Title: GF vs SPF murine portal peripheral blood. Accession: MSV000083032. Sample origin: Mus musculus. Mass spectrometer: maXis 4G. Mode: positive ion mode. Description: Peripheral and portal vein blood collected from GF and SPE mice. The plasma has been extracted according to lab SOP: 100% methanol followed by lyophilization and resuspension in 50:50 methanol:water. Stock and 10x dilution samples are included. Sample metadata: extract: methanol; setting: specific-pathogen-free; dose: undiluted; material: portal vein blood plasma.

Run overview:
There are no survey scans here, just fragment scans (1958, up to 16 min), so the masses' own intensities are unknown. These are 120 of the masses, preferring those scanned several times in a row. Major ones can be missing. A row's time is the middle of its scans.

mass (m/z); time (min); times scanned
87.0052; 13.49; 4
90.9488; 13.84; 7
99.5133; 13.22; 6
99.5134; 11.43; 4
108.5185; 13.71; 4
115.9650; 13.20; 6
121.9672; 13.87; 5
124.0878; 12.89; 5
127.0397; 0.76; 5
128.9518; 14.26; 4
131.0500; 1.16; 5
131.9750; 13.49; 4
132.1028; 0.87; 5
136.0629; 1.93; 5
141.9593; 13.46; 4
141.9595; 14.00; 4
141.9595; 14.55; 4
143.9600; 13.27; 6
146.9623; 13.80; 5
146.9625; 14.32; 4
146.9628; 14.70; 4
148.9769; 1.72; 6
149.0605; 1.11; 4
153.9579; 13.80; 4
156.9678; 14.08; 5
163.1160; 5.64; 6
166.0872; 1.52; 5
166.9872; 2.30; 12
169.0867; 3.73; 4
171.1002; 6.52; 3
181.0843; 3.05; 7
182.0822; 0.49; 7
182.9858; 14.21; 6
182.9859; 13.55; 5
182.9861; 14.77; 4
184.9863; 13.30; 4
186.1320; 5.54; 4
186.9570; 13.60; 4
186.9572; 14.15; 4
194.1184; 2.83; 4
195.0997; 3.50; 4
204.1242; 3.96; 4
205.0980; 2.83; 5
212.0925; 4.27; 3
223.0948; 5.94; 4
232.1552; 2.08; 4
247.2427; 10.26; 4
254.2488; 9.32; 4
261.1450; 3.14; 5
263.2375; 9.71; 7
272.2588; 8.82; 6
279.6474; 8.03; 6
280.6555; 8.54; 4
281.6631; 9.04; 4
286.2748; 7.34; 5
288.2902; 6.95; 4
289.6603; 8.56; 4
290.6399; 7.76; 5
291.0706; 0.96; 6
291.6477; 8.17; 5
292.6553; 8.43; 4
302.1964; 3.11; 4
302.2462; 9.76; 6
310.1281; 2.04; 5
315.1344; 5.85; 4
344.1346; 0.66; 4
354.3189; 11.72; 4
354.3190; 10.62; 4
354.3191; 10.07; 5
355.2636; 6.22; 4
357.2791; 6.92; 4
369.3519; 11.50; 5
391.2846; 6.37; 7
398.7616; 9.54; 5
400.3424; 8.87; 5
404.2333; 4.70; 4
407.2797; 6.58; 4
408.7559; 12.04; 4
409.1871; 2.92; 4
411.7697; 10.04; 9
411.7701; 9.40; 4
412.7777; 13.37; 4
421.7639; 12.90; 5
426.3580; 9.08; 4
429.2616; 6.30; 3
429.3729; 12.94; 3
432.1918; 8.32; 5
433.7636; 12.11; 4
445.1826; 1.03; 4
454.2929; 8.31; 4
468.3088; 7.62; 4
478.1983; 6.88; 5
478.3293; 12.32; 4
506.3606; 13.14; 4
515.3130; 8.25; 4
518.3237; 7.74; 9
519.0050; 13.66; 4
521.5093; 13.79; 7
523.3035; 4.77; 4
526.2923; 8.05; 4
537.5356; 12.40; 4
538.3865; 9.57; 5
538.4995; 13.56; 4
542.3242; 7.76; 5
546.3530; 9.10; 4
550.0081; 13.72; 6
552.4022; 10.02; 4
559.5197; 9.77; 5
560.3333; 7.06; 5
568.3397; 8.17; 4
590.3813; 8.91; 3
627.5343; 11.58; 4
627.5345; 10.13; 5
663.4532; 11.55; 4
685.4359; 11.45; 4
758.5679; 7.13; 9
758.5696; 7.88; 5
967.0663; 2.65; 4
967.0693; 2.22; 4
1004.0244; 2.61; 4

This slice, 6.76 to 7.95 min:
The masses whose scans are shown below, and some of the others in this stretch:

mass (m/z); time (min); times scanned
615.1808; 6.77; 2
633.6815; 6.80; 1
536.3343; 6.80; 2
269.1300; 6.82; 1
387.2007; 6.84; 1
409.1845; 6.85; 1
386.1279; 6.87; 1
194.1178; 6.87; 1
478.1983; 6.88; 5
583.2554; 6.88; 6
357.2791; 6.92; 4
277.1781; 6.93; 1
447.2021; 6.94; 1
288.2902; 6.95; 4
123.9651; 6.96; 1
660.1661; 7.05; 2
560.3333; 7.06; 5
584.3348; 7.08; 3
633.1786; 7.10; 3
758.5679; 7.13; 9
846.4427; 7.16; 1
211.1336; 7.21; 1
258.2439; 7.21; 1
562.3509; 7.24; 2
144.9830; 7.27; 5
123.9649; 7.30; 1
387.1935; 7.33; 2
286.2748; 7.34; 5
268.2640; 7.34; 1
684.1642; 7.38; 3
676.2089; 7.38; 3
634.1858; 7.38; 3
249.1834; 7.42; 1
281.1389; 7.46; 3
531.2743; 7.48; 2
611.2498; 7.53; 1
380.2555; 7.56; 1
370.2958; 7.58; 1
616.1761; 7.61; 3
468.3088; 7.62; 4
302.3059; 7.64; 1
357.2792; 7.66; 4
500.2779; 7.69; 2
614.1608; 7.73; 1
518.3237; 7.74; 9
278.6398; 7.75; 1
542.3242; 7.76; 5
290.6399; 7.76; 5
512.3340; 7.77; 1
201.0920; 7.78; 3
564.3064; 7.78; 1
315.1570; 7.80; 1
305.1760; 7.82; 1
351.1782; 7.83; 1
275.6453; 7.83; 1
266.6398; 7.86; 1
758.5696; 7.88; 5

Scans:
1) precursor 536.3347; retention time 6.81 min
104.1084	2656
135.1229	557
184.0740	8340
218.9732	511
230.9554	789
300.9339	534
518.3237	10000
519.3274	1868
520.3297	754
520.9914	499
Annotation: The ion is C26H51NO8P+. This scan alone may not settle the call.

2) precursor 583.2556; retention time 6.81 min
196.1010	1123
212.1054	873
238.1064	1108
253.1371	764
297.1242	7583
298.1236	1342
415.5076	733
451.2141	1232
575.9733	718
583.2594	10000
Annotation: Tentative composition C33H35N4O6+. (p = 0.84).
Ranked candidates for C33H34N4O6 [M+H]+:
  C=CC1=C(C)C(=O)NC1=Cc1[nH]c(C=c2[nH]c(=CC3=NC(=O)C(C)=C3C=C)c(CCC(=O)O)c2C)c(C)c1CCC(=O)O, p=0.06
  C=CC1=C(C)C(C=c2[nH]c(=Cc3[nH]c(C=C4NC(=O)C(C)=C4CCC(=O)O)c(CCC(=O)O)c3C)c(C)c2C=C)=NC1=O, p=0.04
  something else, p=0.90
Assigned peaks:
  m/z 196.1010 C13H12N2+•
  m/z 212.1054 C9H14N3O3+
  m/z 238.1064 C7H16N3O6+
  m/z 297.1242 C17H17N2O3+
  m/z 298.1236 C21H16NO+
  m/z 583.2594 precursor

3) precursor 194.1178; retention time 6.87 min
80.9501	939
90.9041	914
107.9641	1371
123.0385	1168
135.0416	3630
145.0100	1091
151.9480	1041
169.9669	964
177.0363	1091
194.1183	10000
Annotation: Tentative composition C11H16NO2+.

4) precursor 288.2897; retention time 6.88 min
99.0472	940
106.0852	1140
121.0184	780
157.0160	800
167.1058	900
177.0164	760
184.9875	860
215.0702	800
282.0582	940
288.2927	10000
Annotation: Tentative composition C17H38NO2+.

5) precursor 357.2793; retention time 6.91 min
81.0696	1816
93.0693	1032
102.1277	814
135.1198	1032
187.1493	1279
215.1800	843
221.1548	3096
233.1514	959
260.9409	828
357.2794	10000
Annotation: The ion is C24H37O2+.

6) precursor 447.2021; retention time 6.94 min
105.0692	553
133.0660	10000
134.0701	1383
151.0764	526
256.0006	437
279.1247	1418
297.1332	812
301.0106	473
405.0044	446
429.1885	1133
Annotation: Tentative composition C24H31O8+. (p = 0.57).
Assigned peaks:
  m/z 133.0660 C9H9O+
  m/z 151.0764 C9H11O2+
  m/z 279.1247 C15H19O5+

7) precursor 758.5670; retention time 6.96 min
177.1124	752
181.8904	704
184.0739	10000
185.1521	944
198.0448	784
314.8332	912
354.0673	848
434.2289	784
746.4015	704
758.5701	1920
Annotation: Lipid: PC 34:2 (C42H80NO8P, [M+H]+).
Assigned peaks:
  m/z 184.0739 C5H15NO4P+
  m/z 758.5701 precursor

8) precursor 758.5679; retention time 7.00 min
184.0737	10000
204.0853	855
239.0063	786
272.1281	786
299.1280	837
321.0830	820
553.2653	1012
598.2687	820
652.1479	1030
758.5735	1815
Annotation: [M+H]+ of PC 34:2, C42H80NO8P (rule-based lipid annotation).
Assigned peaks:
  m/z 184.0737 C5H15NO4P+
  m/z 272.1281 C9H23NO6P+
  m/z 758.5735 precursor

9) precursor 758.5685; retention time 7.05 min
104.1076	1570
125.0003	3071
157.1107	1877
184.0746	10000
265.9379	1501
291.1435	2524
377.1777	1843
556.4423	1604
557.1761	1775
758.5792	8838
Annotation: Fragments are those of a phosphatidylcholine. Mass fits PC 34:2, C42H80NO8P, as [M+H]+. Sum composition; the individual chains are not resolved.
Assigned peaks:
  m/z 104.1076 C5H14NO+
  m/z 125.0003 C2H6O4P+
  m/z 184.0746 C5H15NO4P+
  m/z 758.5792 precursor

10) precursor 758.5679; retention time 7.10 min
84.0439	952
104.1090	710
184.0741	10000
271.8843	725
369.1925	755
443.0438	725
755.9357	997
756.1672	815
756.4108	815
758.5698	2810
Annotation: phosphatidylcholine; PC 34:2; C42H80NO8P; [M+H]+.
Assigned peaks:
  m/z 184.0741 C5H15NO4P+
  m/z 758.5698 precursor

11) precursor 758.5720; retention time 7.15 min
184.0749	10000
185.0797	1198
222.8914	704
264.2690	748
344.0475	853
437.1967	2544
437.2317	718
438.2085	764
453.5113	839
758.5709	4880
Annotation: Lipid: PC 34:2 (C42H80NO8P, [M+H]+). Sum composition; the individual chains are not resolved.
Assigned peaks:
  m/z 184.0749 C5H15NO4P+
  m/z 264.2690 C18H34N+
  m/z 437.2317 C20H38O8P+
  m/z 758.5709 precursor

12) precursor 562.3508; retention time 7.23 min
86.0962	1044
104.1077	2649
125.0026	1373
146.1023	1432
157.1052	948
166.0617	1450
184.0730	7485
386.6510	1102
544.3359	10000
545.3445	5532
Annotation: Tentative composition C28H53NO8P+.

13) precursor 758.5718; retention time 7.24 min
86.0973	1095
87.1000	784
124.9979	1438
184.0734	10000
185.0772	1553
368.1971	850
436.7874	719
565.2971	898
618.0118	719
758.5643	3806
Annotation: Fragments are those of a phosphatidylcholine. Mass fits PC 34:2, C42H80NO8P, as [M+H]+.
Assigned peaks:
  m/z 86.0973 C5H12N+
  m/z 184.0734 C5H15NO4P+

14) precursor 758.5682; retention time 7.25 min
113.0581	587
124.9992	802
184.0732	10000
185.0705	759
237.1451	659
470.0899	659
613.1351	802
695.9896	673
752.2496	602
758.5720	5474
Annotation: Fragments are those of a phosphatidylcholine. Mass fits PC 34:2, C42H80NO8P, as [M+H]+.

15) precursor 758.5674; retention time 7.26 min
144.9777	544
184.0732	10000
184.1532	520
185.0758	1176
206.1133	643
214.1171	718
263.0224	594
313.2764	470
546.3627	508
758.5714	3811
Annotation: Fragments are those of a phosphatidylcholine. Mass fits PC 34:2, C42H80NO8P, as [M+H]+. Only the total of carbons and double bonds is known.
Assigned peaks:
  m/z 313.2764 C19H37O3+
  m/z 758.5714 precursor

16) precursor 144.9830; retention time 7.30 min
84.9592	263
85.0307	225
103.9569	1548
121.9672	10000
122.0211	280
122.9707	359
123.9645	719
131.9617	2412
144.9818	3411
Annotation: Likely inorganic or metal-containing ion. (p = 0.80)

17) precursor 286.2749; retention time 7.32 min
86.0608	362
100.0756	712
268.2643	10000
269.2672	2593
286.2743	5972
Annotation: Ion C17H36NO2+, likely [M+H]+ of C17H35NO2; structure open. (p = 0.91).
Assigned peaks:
  m/z 100.0756 C5H10NO+
  m/z 268.2643 C17H34NO+ (loss of H2O)
  m/z 286.2743 precursor

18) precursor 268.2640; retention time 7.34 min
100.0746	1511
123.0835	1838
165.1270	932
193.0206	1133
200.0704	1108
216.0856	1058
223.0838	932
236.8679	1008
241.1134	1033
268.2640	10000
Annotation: The ion is C17H34NO+. This ion alone may not settle the call.

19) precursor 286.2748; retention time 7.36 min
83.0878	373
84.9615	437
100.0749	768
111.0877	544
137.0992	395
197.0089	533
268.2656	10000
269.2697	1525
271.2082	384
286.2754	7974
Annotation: Ion C17H36NO2+, likely [M+H]+ of C17H35NO2; structure open. (p = 0.82).
Assigned peaks:
  m/z 268.2656 C17H34NO+ (loss of H2O)
  m/z 286.2754 precursor

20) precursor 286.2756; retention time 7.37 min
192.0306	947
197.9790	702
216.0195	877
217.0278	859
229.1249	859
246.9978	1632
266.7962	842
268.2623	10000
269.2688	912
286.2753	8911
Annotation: The ion is C17H36NO2+. This scan alone may not settle the call.

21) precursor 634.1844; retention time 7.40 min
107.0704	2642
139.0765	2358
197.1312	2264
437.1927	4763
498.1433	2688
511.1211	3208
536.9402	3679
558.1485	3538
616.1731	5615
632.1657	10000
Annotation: Level 4: C24H29F2N5O13 | [M+H]+.
Assigned peaks:
  m/z 107.0704 C4H11O3+
  m/z 197.1312 C7H18FN2O3+
  m/z 616.1731 C24H28F2N5O12+ (loss of H2O)

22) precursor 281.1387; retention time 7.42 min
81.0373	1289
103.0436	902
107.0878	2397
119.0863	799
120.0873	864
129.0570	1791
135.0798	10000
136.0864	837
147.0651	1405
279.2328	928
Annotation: Tentative composition C15H21O5+. This scan alone may not settle the call.

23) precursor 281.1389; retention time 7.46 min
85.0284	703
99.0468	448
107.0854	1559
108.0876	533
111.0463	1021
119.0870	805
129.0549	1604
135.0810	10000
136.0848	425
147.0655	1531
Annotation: The ion is C15H21O5+. (p = 0.99).
Ranked candidates for C15H22O6 [M+H-H2O]+:
  Cc1ccc(C2OC(CO)C(O)C(C(O)CO)O2)cc1C, p=0.09
  Cc1ccc(C2OCC(O)C(C(O)C(O)CO)O2)c(C)c1, p=0.05
  something else, p=0.86
Assigned peaks:
  m/z 85.0284 C4H5O2+
  m/z 107.0854 C8H11+
  m/z 119.0870 C9H11+
  m/z 129.0549 C6H9O3+
  m/z 135.0810 C9H11O+
  m/z 147.0655 C6H11O4+

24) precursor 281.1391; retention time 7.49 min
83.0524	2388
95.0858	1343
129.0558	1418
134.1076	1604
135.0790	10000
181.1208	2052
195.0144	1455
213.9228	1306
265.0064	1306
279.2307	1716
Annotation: Tentative composition C15H21O5+. This scan alone may not settle the call.

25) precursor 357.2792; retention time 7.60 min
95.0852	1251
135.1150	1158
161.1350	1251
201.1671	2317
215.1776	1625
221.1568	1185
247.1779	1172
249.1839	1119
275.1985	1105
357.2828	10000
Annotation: The ion is C24H37O2+. This scan alone may not settle the call.

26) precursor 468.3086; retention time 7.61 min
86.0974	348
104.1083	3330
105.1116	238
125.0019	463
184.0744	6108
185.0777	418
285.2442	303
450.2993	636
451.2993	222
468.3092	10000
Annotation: [M+H]+ of LPC 14:0, C22H46NO7P (rule-based lipid annotation).
Assigned peaks:
  m/z 86.0974 C5H12N+
  m/z 104.1083 C5H14NO+
  m/z 184.0744 C5H15NO4P+
  m/z 285.2442 C17H33O3+
  m/z 450.2993 C22H45NO6P+ (loss of H2O)
  m/z 468.3092 precursor

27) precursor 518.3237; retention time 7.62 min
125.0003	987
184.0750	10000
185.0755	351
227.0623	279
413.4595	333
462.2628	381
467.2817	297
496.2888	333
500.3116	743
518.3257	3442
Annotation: Likely the lipid LPC 18:3 (C26H48NO7P, [M+H]+). (p = 0.78).
Assigned peaks:
  m/z 125.0003 C2H6O4P+
  m/z 184.0750 C5H15NO4P+
  m/z 518.3257 precursor

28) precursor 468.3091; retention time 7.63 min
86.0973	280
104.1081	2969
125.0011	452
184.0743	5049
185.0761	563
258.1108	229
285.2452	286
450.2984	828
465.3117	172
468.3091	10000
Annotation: lysophosphatidylcholine; LPC 14:0; C22H46NO7P; [M+H]+.
Assigned peaks:
  m/z 86.0973 C5H12N+
  m/z 104.1081 C5H14NO+
  m/z 125.0011 C2H6O4P+
  m/z 184.0743 C5H15NO4P+
  m/z 258.1108 C8H21NO6P+
  m/z 285.2452 C17H33O3+
  m/z 450.2984 C22H45NO6P+ (loss of H2O)
  m/z 468.3091 precursor

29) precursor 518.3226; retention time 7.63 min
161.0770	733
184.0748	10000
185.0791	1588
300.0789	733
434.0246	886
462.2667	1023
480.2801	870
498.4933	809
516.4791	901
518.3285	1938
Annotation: Tentatively the lipid LPC 18:3 (C26H48NO7P, [M+H]+). (p = 0.58).
Assigned peaks:
  m/z 184.0748 C5H15NO4P+
  m/z 462.2667 C22H41NO7P+ (loss of C4H8)
  m/z 518.3285 precursor

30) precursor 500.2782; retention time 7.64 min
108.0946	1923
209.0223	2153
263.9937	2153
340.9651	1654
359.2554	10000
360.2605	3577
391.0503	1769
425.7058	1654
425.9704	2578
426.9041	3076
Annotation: Tentative composition C25H43NO7P+. Much of the strong signal is not assigned to this ion.

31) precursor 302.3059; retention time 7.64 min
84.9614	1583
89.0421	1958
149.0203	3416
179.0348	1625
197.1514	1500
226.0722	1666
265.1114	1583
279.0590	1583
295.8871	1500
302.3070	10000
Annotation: Tentative composition C18H40NO2+. Much of the strong signal is not assigned to this ion.

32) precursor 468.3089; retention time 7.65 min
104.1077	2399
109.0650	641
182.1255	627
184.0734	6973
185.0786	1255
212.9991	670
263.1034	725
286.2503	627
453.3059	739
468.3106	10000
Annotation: Level 3: LPC 14:0 | C22H46NO7P | [M+H]+.
Assigned peaks:
  m/z 104.1077 C5H14NO+
  m/z 109.0650 C7H9O+
  m/z 184.0734 C5H15NO4P+
  m/z 468.3106 precursor

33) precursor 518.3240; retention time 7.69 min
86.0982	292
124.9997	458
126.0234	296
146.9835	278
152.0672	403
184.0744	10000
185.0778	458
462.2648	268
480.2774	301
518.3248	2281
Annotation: Tentatively the lipid LPC 18:3 (C26H48NO7P, [M+H]+). This scan alone may not settle the call. (p = 0.54).
Assigned peaks:
  m/z 124.9997 C2H6O4P+
  m/z 184.0744 C5H15NO4P+
  m/z 518.3248 precursor

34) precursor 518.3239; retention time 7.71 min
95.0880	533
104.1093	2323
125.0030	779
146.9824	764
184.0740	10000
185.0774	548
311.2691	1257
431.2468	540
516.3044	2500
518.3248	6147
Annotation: The ion is C26H49NO7P+. This scan alone may not settle the call. (p = 0.91).
Assigned peaks:
  m/z 184.0740 C5H15NO4P+
  m/z 518.3248 precursor

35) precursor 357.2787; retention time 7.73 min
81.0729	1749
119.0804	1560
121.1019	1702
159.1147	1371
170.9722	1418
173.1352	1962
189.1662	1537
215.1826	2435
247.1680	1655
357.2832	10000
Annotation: Tentative composition C24H37O2+. Much of the strong signal is not assigned to this ion.

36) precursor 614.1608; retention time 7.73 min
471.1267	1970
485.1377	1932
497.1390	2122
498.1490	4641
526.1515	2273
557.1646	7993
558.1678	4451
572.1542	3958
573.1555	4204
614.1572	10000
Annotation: Neutral losses: C2H2O to 572.1542. No formula scored well. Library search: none.

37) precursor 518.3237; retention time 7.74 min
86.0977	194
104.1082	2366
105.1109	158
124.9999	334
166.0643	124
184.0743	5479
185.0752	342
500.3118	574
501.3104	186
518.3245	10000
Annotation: LPC 18:3, C26H48NO7P, [M+H]+; lysophosphatidylcholine by its class-specific fragments.
Assigned peaks:
  m/z 104.1082 C5H14NO+
  m/z 124.9999 C2H6O4P+
  m/z 184.0743 C5H15NO4P+
  m/z 518.3245 precursor

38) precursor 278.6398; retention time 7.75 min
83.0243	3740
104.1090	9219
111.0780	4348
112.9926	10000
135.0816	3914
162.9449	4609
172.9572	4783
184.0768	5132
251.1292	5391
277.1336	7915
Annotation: No formula scored well. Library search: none.

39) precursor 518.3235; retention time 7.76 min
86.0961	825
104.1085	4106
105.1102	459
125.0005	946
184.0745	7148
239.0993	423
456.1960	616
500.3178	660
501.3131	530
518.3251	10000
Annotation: Lipid: LPC 18:3 (C26H48NO7P, [M+H]+).
Assigned peaks:
  m/z 86.0961 C5H12N+
  m/z 104.1085 C5H14NO+
  m/z 125.0005 C2H6O4P+
  m/z 184.0745 C5H15NO4P+
  m/z 500.3178 C26H47NO6P+ (loss of H2O)
  m/z 518.3251 precursor

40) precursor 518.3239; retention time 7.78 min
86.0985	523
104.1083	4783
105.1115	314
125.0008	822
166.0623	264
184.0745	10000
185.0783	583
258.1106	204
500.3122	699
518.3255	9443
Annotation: Fragments are those of a lysophosphatidylcholine. Mass fits LPC 18:3, C26H48NO7P, as [M+H]+.
Assigned peaks:
  m/z 104.1083 C5H14NO+
  m/z 125.0008 C2H6O4P+
  m/z 184.0745 C5H15NO4P+
  m/z 518.3255 precursor

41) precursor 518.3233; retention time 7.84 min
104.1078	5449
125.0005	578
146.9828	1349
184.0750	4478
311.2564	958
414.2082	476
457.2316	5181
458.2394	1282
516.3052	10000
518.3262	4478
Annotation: Tentative composition C26H49NO7P+. This scan alone may not settle the call.

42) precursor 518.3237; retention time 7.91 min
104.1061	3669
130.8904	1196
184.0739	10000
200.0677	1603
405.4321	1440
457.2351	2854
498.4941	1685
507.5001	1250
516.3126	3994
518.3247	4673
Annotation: Tentatively the lipid LPC 18:3 (C26H48NO7P, [M+H]+).

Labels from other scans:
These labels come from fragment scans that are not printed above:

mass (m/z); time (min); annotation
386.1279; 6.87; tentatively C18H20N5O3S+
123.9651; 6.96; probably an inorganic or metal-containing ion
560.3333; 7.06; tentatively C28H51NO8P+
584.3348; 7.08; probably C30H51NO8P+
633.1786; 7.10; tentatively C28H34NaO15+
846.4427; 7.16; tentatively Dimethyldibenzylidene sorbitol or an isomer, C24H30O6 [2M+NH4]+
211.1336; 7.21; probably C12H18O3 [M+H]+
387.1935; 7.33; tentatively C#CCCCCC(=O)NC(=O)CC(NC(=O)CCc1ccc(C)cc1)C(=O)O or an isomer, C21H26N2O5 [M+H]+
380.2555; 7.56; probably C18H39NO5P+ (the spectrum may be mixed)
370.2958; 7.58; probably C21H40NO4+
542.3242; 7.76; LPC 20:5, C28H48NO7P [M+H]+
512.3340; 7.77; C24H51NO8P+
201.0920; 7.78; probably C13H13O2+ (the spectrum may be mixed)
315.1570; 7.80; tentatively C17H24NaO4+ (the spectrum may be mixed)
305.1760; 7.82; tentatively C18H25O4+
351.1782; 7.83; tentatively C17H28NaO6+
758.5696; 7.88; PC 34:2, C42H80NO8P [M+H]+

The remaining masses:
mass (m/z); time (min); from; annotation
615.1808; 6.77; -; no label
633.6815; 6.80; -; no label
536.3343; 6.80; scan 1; probably C26H51NO8P+
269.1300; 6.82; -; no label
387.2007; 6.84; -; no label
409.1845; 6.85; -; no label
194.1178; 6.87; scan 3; tentatively C11H16NO2+
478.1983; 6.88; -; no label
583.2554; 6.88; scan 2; tentatively C33H35N4O6+
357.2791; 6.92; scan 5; probably C24H37O2+
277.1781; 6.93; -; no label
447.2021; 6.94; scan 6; tentatively C24H31O8+
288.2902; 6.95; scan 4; tentatively C17H38NO2+
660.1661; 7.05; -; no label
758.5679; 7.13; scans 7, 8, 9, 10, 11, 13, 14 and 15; PC 34:2, C42H80NO8P [M+H]+
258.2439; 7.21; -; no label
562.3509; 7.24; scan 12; tentatively C28H53NO8P+
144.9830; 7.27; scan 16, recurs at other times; probably an inorganic or metal-containing ion (perhaps background, or a peak's tail)
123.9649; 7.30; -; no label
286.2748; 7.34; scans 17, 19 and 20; probably C17H35NO2 [M+H]+
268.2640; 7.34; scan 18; probably C17H34NO+
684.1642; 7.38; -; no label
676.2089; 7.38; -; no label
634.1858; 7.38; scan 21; probably C24H29F2N5O13 [M+H]+
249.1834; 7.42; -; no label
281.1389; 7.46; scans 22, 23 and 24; tentatively C15H21O5+
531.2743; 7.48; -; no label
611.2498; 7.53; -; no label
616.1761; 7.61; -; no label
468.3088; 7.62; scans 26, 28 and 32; LPC 14:0, C22H46NO7P [M+H]+
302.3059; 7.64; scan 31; tentatively C18H40NO2+ (the spectrum may be mixed)
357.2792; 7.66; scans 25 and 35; probably C24H37O2+
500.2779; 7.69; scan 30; tentatively C25H43NO7P+ (the spectrum may be mixed)
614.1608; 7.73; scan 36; no label
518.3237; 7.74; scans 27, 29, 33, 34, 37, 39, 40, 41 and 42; likely LPC 18:3, C26H48NO7P [M+H]+
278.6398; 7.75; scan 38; no label
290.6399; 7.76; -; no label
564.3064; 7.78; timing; probably [M+Na]+ of the molecule that gives 542.3242 (LPC 20:5)
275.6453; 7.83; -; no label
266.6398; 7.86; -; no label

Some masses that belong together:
- At 7.76 min, 2 masses probably come from one molecule, LPC 20:5 (C28H48NO7P): 542.3242 [M+H]+ and 564.3064 [M+Na]+.